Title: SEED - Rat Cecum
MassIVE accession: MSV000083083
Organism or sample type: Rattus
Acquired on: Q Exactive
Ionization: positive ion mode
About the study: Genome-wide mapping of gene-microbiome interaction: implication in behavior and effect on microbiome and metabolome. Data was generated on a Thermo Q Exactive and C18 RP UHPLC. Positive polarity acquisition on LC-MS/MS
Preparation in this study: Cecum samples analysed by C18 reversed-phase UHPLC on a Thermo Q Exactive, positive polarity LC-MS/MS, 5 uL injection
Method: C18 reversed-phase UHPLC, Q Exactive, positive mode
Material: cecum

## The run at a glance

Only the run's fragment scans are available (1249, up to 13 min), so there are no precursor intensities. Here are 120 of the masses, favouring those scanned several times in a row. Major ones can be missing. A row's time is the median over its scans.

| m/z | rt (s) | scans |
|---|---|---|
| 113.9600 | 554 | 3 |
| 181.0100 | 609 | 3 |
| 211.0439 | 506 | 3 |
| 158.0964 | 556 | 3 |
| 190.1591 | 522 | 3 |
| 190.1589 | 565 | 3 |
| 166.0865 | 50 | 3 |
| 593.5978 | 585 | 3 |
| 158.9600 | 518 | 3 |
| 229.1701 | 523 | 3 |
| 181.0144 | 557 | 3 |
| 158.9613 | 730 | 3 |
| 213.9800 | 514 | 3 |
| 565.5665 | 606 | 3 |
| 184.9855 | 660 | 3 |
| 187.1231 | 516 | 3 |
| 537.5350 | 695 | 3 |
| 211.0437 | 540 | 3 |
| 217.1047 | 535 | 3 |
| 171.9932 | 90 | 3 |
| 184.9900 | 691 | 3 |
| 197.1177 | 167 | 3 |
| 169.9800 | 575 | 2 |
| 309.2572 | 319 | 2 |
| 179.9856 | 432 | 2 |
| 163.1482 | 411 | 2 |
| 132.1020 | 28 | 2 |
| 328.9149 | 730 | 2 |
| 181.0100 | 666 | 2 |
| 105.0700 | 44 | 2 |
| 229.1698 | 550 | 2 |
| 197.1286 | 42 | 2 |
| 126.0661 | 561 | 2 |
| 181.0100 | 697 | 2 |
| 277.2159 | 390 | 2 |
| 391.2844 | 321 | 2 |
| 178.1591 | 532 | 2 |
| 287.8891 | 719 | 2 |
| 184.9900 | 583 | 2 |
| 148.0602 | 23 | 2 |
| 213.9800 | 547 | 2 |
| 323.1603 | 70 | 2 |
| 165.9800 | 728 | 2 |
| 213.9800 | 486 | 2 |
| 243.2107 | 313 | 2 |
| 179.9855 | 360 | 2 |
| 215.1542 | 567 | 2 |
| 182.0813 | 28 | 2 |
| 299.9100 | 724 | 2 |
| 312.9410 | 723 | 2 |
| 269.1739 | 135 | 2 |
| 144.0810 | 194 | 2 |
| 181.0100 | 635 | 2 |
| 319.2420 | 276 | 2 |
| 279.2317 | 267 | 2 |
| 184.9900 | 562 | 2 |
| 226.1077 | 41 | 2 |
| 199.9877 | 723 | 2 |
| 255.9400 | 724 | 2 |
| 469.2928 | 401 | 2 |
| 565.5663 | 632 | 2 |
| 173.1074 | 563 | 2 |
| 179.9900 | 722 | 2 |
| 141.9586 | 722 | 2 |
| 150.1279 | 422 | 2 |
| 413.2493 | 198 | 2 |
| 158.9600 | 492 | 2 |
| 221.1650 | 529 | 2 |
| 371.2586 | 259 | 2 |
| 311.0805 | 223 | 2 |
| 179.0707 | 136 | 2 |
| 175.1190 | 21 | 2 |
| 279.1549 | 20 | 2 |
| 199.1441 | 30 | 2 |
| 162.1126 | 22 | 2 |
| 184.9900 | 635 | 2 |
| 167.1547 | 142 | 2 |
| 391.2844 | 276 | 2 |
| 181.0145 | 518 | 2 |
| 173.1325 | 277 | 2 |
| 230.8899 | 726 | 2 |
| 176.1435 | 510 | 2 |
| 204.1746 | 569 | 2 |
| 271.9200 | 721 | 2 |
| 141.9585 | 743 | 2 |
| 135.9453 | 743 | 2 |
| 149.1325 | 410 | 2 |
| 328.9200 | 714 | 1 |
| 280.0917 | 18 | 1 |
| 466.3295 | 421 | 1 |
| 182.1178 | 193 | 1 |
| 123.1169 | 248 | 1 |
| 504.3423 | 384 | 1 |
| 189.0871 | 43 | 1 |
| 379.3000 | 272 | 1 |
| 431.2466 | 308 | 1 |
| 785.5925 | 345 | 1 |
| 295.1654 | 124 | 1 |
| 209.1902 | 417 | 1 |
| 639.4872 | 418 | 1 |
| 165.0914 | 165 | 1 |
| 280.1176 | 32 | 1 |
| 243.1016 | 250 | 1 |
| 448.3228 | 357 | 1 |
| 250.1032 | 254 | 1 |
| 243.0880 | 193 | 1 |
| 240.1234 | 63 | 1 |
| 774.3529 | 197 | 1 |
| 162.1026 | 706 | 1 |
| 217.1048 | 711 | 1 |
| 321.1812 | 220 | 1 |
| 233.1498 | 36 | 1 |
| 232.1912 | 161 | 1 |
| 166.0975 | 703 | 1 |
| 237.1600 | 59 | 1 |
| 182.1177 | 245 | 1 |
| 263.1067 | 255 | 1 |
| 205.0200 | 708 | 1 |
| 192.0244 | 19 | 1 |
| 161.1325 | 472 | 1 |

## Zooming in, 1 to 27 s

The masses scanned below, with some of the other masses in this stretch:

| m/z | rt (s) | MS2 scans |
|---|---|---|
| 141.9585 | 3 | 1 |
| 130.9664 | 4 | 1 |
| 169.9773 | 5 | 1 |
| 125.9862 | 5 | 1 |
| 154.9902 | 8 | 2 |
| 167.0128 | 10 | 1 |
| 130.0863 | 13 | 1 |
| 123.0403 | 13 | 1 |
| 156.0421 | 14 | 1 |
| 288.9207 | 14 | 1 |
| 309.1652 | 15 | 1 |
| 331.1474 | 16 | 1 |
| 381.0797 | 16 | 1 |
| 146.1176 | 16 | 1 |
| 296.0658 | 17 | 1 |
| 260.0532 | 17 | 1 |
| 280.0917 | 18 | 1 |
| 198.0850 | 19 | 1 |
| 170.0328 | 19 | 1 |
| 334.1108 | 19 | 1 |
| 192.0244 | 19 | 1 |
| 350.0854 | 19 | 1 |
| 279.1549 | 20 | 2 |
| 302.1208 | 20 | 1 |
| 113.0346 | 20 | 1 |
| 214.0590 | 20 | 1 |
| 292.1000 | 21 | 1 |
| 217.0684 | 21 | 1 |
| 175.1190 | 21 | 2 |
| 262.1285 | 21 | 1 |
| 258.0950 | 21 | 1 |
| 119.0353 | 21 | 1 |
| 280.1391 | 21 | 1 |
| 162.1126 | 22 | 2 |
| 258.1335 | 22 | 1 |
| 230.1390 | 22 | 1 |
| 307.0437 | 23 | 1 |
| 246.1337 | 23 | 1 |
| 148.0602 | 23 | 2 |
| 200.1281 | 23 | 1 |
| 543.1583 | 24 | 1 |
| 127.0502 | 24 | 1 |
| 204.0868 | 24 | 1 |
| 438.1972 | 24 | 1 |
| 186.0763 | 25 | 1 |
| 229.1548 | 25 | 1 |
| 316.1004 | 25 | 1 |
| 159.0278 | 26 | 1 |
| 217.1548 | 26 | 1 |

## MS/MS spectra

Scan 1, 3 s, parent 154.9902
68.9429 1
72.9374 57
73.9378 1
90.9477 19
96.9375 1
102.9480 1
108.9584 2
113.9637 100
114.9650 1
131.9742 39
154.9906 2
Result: Reads as inorganic or metal-containing ion.

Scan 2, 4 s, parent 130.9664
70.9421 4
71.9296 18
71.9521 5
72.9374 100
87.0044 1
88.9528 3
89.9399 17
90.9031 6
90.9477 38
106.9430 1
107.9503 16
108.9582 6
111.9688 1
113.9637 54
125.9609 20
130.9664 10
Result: Reads as inorganic or metal-containing ion.

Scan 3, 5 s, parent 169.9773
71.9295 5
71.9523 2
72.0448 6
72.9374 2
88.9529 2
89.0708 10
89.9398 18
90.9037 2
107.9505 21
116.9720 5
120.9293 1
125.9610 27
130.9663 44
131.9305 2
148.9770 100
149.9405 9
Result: Reads as inorganic or metal-containing ion.

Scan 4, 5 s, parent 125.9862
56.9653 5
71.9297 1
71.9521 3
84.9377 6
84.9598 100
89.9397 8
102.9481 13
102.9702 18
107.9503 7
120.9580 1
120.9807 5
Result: Reads as inorganic or metal-containing ion.

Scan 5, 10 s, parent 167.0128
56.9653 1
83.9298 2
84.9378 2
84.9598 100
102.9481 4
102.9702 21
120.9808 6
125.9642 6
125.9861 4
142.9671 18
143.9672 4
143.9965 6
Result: Reads as inorganic or metal-containing ion.

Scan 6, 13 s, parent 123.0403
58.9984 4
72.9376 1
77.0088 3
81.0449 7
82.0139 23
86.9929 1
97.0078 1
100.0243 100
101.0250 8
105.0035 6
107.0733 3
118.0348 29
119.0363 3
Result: Probably not a sample metabolite as such: magnesium adduct ion, MgC4H7N2O+.

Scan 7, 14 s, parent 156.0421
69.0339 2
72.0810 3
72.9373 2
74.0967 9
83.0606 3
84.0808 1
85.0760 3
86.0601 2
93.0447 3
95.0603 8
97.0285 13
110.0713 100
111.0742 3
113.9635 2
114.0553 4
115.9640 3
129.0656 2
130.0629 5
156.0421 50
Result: Reads as inorganic or metal-containing ion. A better scan would help confirm this.

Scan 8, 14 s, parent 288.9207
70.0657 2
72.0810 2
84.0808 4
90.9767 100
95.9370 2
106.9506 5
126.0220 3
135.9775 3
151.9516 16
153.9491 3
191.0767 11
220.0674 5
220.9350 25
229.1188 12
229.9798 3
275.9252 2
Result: Reads as inorganic or metal-containing ion.

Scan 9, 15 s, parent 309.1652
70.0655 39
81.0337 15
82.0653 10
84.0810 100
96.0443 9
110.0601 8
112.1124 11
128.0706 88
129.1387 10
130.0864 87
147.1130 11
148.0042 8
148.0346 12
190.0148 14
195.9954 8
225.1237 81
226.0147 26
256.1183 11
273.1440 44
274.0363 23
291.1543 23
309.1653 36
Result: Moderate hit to fructosyl-lysine, NC(CCCCNCC(=O)C(O)C(O)C(O)CO)C(=O)O; C12H24N2O7 as [M+H]+. The formula is firmer than the structure.
Annotated peaks:
- m/z 309.1653 C12H25N2O7+ precursor
- m/z 291.1543 C12H23N2O6+
- m/z 273.1440 C12H21N2O5+
- m/z 256.1183 C12H18NO5+
- m/z 225.1237 C11H17N2O3+
- m/z 147.1130 C6H15N2O2+
- m/z 130.0864 C6H12NO2+
- m/z 128.0706 C6H10NO2+
- m/z 110.0601 C6H8NO+
- m/z 96.0443 C5H6NO+
- m/z 84.0810 C5H10N+
- m/z 82.0653 C5H8N+
- m/z 81.0337 C5H5O+

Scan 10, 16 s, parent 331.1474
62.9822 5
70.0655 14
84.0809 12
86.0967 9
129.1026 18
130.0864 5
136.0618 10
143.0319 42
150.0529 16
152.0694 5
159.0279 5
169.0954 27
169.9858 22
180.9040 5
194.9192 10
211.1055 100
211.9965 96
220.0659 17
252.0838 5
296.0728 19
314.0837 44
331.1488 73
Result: Comes out with scan 9, and together they fit one molecule, C12H24N2O7, as [M+H]+ there and [M+Na]+ here. That would make the ion C12H24N2NaO7+.
Annotated peaks:
- m/z 331.1488 C12H24N2NaO7+ precursor
- m/z 211.1055 C8H16N2NaO3+
- m/z 169.0954 C6H14N2NaO2+
- m/z 150.0529 C6H9NNaO2+
- m/z 143.0319 C4H8NaO4+
- m/z 130.0864 C6H12NO2+
- m/z 129.1026 C6H13N2O+
- m/z 86.0967 C5H12N+
- m/z 84.0809 C5H10N+
- m/z 70.0655 C4H8N+

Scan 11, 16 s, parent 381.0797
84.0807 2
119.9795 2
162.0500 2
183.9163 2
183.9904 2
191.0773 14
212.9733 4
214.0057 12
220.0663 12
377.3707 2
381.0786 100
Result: Reads as inorganic or metal-containing ion. A better scan would help confirm this.

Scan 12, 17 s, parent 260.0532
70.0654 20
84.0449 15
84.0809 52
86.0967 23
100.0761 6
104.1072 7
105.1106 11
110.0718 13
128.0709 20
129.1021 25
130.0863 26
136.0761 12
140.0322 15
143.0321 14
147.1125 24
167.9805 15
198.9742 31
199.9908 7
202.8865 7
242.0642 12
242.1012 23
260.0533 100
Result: Ion formula probably C11H11NNaO5+. Another ion of the same compound would help confirm this.

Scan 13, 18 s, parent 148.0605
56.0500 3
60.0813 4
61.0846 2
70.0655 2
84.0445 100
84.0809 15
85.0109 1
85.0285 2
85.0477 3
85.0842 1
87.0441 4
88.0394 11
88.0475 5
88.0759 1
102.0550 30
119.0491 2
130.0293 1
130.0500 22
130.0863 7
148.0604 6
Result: [M+H]+ of glutamic acid (C5H9NO4); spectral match. NC(CCC(=O)O)C(=O)O.
Annotated peaks:
- m/z 148.0604 C5H10NO4+ precursor
- m/z 130.0500 C5H8NO3+
- m/z 102.0550 C4H8NO2+
- m/z 85.0285 C4H5O2+
- m/z 84.0445 C4H6NO+
- m/z 56.0500 C3H6N+

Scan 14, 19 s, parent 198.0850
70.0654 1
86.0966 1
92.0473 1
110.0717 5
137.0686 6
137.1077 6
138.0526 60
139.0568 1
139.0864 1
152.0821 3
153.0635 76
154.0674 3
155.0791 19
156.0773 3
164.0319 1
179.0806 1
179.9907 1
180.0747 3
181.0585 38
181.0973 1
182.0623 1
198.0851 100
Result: [M+Na]+, C6H13N3O3, NC(=O)NCCCC(N)C(=O)O, Citrulline [level 2] A positional isomer or stereoisomer could give the same spectrum.
Annotated peaks:
- m/z 198.0851 C6H13N3NaO3+ precursor
- m/z 181.0585 C6H10N2NaO3+
- m/z 180.0747 C6H11N3NaO2+
- m/z 155.0791 C5H12N2NaO2+
- m/z 153.0635 C5H10N2NaO2+
- m/z 138.0526 C5H9NNaO2+
- m/z 137.0686 C5H10N2NaO+
- m/z 92.0473 C4H7NNa+

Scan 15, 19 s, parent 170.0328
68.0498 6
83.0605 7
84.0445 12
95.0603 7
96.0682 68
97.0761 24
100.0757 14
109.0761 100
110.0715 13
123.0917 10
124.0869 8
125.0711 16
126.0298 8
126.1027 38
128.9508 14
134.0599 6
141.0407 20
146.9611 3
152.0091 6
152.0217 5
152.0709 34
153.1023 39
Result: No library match. Formula: undetermined.

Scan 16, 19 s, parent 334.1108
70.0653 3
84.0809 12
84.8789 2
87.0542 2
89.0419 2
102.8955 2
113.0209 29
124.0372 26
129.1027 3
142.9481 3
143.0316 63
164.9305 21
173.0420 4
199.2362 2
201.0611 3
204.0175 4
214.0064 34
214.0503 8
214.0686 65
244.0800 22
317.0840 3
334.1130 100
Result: C11H21NNaO9+; most likely C11H21NO9 as [M+Na]+. No structure assigned.
Annotated peaks:
- m/z 334.1130 C11H21NNaO9+ precursor
- m/z 317.0840 C11H18NaO9+
- m/z 244.0800 C8H15NNaO6+
- m/z 214.0686 C7H13NNaO5+
- m/z 201.0611 C5H13O8+
- m/z 173.0420 C5H10NaO5+
- m/z 143.0316 C4H8NaO4+
- m/z 124.0372 C4H7NNaO2+
- m/z 113.0209 C3H6NaO3+
- m/z 84.0809 C5H10N+
- m/z 70.0653 C4H8N+

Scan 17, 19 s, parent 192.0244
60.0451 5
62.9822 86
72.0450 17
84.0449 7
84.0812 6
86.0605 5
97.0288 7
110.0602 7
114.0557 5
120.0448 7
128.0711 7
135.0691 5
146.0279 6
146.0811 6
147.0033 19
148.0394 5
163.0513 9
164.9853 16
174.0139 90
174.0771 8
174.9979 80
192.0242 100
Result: Appears at about the same time as scan 13, and together they fit one molecule, C5H9NO4, as [M+H]+ there and [M+2Na-H]+ here. Without that clue: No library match. Formula: undetermined. Precursor loses NH3 to 174.9979, H2O to 174.0139, CH3NO to 147.0033, C5H7NO3 to 62.9822.

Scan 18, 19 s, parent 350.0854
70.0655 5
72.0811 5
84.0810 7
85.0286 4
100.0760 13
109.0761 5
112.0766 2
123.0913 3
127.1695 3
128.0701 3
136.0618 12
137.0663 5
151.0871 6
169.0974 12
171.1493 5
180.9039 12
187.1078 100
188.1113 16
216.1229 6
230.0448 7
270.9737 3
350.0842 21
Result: Appears at about the same time as scan 16, and the two masses fit one molecule, C11H21NO9, as [M+Na]+ there and [M+K]+ here. Without that clue: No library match. Formula: undetermined. Low-mass fragments fit 169.0974 C8H13N2O2+, 136.0618 C5H6N5+, 100.0760 C5H10NO+, 84.0810 C5H10N+, 72.0811 C4H10N+.

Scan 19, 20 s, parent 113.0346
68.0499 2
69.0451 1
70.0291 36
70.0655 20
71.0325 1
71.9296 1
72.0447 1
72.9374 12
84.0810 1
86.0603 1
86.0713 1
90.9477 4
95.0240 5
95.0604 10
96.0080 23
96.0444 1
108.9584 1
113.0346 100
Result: Likely Uracil, O=c1cc[nH]c(=O)[nH]1 (C4H4N2O2, [M+H]+).
Ranked candidates for C4H4N2O2 [M+H]+:
- Uracil, O=c1cc[nH]c(=O)[nH]1: 79%
- other: 21%
Annotated peaks:
- m/z 113.0346 C4H5N2O2+ precursor
- m/z 96.0080 C4H2NO2+
- m/z 95.0240 C4H3N2O+
- m/z 70.0291 C3H4NO+

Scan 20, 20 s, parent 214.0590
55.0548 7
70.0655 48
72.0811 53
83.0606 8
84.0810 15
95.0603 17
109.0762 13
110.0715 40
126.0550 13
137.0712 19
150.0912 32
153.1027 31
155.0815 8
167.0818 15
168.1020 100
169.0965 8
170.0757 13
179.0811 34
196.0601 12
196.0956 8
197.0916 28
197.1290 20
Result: Elutes with scan 14, and together they fit one molecule, C6H13N3O3, as [M+Na]+ there and [M+K]+ here. The ion is then C6H13KN3O3+.

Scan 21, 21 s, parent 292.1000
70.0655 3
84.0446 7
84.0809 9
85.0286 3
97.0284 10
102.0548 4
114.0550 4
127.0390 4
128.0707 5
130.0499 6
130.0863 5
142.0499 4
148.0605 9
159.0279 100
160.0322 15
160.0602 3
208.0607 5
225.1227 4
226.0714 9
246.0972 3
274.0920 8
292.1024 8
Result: Ion formula probably C11H18NO8+.

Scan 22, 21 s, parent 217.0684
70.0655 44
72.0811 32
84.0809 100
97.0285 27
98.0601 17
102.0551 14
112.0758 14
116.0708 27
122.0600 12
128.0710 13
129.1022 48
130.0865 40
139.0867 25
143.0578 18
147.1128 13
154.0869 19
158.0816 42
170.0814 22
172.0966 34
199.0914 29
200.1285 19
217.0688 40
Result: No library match. Formula: undetermined. Low-mass fragments fit 122.0600 C7H8NO+, 112.0758 C6H10NO+, 98.0601 C5H8NO+, 70.0655 C4H8N+.

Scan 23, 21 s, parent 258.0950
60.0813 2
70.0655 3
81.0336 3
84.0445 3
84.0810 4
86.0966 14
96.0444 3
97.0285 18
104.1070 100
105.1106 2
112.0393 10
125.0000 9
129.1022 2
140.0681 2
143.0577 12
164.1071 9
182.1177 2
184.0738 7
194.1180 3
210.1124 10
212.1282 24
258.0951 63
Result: Tentatively Methyl 2-acetamido-2-deoxy-glucopyranoside, COC1OC(CO)C(O)C(O)C1NC(C)=O or a related isomer (C9H17NO6, [M+Na]+). Class: Organooxygen compounds. Another ion of the same compound would help confirm this.
Annotated peaks:
- m/z 258.0951 C9H17NNaO6+ precursor
- m/z 112.0393 C5H6NO2+
- m/z 104.1070 C5H14NO+
- m/z 97.0285 C5H5O2+
- m/z 86.0966 C5H12N+

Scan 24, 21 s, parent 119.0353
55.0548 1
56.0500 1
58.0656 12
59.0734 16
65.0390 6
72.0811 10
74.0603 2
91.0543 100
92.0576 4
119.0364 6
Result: Composition C5H3N4+; not identified further. Another ion of the same compound would help confirm this.

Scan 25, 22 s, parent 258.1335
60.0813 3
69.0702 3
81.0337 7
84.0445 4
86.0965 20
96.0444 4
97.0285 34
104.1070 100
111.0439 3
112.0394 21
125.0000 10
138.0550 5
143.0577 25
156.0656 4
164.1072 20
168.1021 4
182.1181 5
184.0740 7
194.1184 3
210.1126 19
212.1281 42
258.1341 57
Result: Composition C12H20NO5+; not identified further. A better scan would help confirm this.
Annotated peaks:
- m/z 258.1341 C12H20NO5+ precursor
- m/z 212.1281 C11H18NO3+
- m/z 210.1126 C11H16NO3+
- m/z 182.1181 C10H16NO2+
- m/z 168.1021 C9H14NO2+
- m/z 164.1072 C10H14NO+
- m/z 156.0656 C7H10NO3+
- m/z 138.0550 C7H8NO2+
- m/z 112.0394 C5H6NO2+
- m/z 104.1070 C5H14NO+
- m/z 97.0285 C5H5O2+
- m/z 86.0965 C5H12N+
- m/z 81.0337 C5H5O+

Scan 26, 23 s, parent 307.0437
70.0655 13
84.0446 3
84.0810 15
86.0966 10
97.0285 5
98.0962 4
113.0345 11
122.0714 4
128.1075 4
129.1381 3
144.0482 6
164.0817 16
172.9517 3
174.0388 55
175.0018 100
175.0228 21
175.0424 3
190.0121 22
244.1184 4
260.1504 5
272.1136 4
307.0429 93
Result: Tentatively Inosine, O=c1nc[nH]c2c1ncn2C1OC(CO)C(O)C1O (C10H12N4O5, [M+K]+).
Annotated peaks:
- m/z 307.0429 C10H12KN4O5+ precursor
- m/z 175.0018 C5H4KN4O+
- m/z 174.0388 C4H6N4O4+•
- m/z 164.0817 C8H10N3O+
- m/z 113.0345 C4H5N2O2+
- m/z 97.0285 C5H5O2+
- m/z 84.0810 C5H10N+
- m/z 70.0655 C4H8N+

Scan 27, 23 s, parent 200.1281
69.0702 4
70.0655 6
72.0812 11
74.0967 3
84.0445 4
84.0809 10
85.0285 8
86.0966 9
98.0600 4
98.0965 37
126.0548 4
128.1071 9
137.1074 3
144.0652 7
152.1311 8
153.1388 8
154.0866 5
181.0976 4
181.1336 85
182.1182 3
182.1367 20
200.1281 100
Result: Composition C10H18NO3+; not identified further.

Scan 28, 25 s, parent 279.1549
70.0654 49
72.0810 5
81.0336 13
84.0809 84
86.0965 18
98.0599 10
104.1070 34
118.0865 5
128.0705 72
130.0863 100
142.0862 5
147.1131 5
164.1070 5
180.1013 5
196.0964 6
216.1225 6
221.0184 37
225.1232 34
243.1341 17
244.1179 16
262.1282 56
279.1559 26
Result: Tentatively NC(CCCCNCC(=O)C(O)C(O)CO)C(=O)O (C11H22N2O6, [M+H]+).
Ranked candidates for C11H22N2O6 [M+H]+:
- NC(CCCCNCC(=O)C(O)C(O)CO)C(=O)O: 56%
- NC(CCCCNCC1(O)OCC(O)C1O)C(=O)O: 11%
- NCCCCC(NCC1(O)OCC(O)C1O)C(=O)O: 4%
- other: 29%
Annotated peaks:
- m/z 279.1559 C11H23N2O6+ precursor
- m/z 262.1282 C11H20NO6+
- m/z 244.1179 C11H18NO5+
- m/z 243.1341 C11H19N2O4+
- m/z 225.1232 C11H17N2O3+
- m/z 216.1225 C10H18NO4+
- m/z 196.0964 C10H14NO3+
- m/z 180.1013 C10H14NO2+
- m/z 164.1070 C10H14NO+
- m/z 147.1131 C6H15N2O2+
- m/z 142.0862 C7H12NO2+
- m/z 130.0863 C6H12NO2+
- m/z 128.0705 C6H10NO2+
- m/z 118.0865 C5H12NO2+
- m/z 104.1070 C5H14NO+
- m/z 98.0599 C5H8NO+
- m/z 86.0965 C5H12N+
- m/z 84.0809 C5H10N+
- m/z 81.0336 C5H5O+
- m/z 72.0810 C4H10N+
- m/z 70.0654 C4H8N+

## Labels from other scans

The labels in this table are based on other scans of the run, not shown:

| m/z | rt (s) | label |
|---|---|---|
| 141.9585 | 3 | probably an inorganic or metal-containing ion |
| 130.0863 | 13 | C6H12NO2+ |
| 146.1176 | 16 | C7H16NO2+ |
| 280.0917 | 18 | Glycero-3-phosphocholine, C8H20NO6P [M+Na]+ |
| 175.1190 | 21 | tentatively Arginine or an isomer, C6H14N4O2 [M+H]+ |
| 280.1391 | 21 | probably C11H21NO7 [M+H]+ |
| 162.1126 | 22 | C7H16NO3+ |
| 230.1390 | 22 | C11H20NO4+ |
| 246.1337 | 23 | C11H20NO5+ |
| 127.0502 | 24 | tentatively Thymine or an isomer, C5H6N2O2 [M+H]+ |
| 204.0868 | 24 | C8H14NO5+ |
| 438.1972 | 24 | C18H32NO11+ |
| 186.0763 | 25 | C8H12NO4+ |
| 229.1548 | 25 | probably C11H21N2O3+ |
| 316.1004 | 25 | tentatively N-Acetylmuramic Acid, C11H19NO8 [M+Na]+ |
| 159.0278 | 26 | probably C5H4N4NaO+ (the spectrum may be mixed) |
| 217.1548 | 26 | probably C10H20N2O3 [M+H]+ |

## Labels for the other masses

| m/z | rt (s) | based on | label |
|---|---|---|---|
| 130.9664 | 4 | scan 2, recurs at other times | probably an inorganic or metal-containing ion (perhaps background, or a peak's tail) |
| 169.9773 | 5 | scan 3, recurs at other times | probably an inorganic or metal-containing ion (perhaps background, or a peak's tail) |
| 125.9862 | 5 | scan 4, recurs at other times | probably an inorganic or metal-containing ion (perhaps background, or a peak's tail) |
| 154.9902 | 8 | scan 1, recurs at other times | probably an inorganic or metal-containing ion (perhaps background, or a peak's tail) |
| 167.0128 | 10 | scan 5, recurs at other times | probably an inorganic or metal-containing ion (perhaps background, or a peak's tail) |
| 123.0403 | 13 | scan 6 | probably a magnesium adduct ion |
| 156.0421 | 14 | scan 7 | probably an inorganic or metal-containing ion |
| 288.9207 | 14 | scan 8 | probably an inorganic or metal-containing ion |
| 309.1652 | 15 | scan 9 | tentatively fructosyl-lysine or an isomer, C12H24N2O7 [M+H]+ |
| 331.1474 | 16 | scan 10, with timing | probably [M+Na]+ of the molecule that gives 309.1652 (tentatively fructosyl-lysine or an isomer) |
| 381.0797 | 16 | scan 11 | probably an inorganic or metal-containing ion |
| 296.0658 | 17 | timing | probably [M+K]+ of the molecule that gives 280.0917 (Glycero-3-phosphocholine) |
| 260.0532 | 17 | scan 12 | tentatively C11H11NNaO5+ |
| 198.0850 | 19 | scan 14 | putatively Citrulline, C6H13N3O3 [M+Na]+ |
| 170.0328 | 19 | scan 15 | unlabelled |
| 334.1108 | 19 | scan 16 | probably C11H21NO9 [M+Na]+ |
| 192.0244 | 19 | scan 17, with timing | probably [M+2Na-H]+ of the molecule that gives 148.0602 (putatively glutamic acid) |
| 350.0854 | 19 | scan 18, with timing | probably [M+K]+ of the molecule that gives 334.1108 (C11H21NO9) |
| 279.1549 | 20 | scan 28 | tentatively NC(CCCCNCC(=O)C(O)C(O)CO)C(=O)O, C11H22N2O6 [M+H]+ |
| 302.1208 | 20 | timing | probably [M+Na]+ of the molecule that gives 280.1391 (C11H21NO7) |
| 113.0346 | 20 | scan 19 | likely Uracil, C4H4N2O2 [M+H]+ |
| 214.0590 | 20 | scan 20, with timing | probably [M+K]+ of the molecule that gives 198.0850 (putatively Citrulline) |
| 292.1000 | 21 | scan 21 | tentatively C11H18NO8+ |
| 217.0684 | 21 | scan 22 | unlabelled |
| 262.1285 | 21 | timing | probably [M+H-H2O]+ of the molecule that gives 280.1391 (C11H21NO7) |
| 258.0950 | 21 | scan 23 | tentatively Methyl 2-acetamido-2-deoxy-glucopyranoside or an isomer, C9H17NO6 [M+Na]+ |
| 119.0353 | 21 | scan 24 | probably C5H3N4+ |
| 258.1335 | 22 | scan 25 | probably C12H20NO5+ |
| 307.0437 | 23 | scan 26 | tentatively Inosine, C10H12N4O5 [M+K]+ |
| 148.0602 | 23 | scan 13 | putatively glutamic acid, C5H9NO4 [M+H]+ |
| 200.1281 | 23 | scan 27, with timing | probably [M+H-NH3]+ of the molecule that gives 217.1548 (C10H20N2O3) |
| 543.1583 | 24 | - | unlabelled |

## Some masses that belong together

- At 15 s, 2 masses probably come from one molecule, tentatively fructosyl-lysine or an isomer (C12H24N2O7): 309.1652 [M+H]+ and 331.1474 [M+Na]+.
- At 18 s, 2 masses probably come from one molecule, Glycero-3-phosphocholine (C8H20NO6P): 280.0917 [M+Na]+ and 296.0658 [M+K]+.
- At 19 s, 2 masses probably come from one molecule, putatively Citrulline (C6H13N3O3): 198.0850 [M+Na]+ and 214.0590 [M+K]+.
- At 19 s, 2 masses probably come from one molecule, C11H21NO9: 334.1108 [M+Na]+ and 350.0854 [M+K]+.
- At 21 s, 3 masses probably come from one molecule, C11H21NO7: 280.1391 [M+H]+, 302.1208 [M+Na]+ and 262.1285 [M+H-H2O]+.
- At 23 s, 2 masses probably come from one molecule, putatively glutamic acid (C5H9NO4): 148.0602 [M+H]+ and 192.0244 [M+2Na-H]+.
- At 26 s, 2 masses probably come from one molecule, C10H20N2O3: 217.1548 [M+H]+ and 200.1281 [M+H-NH3]+.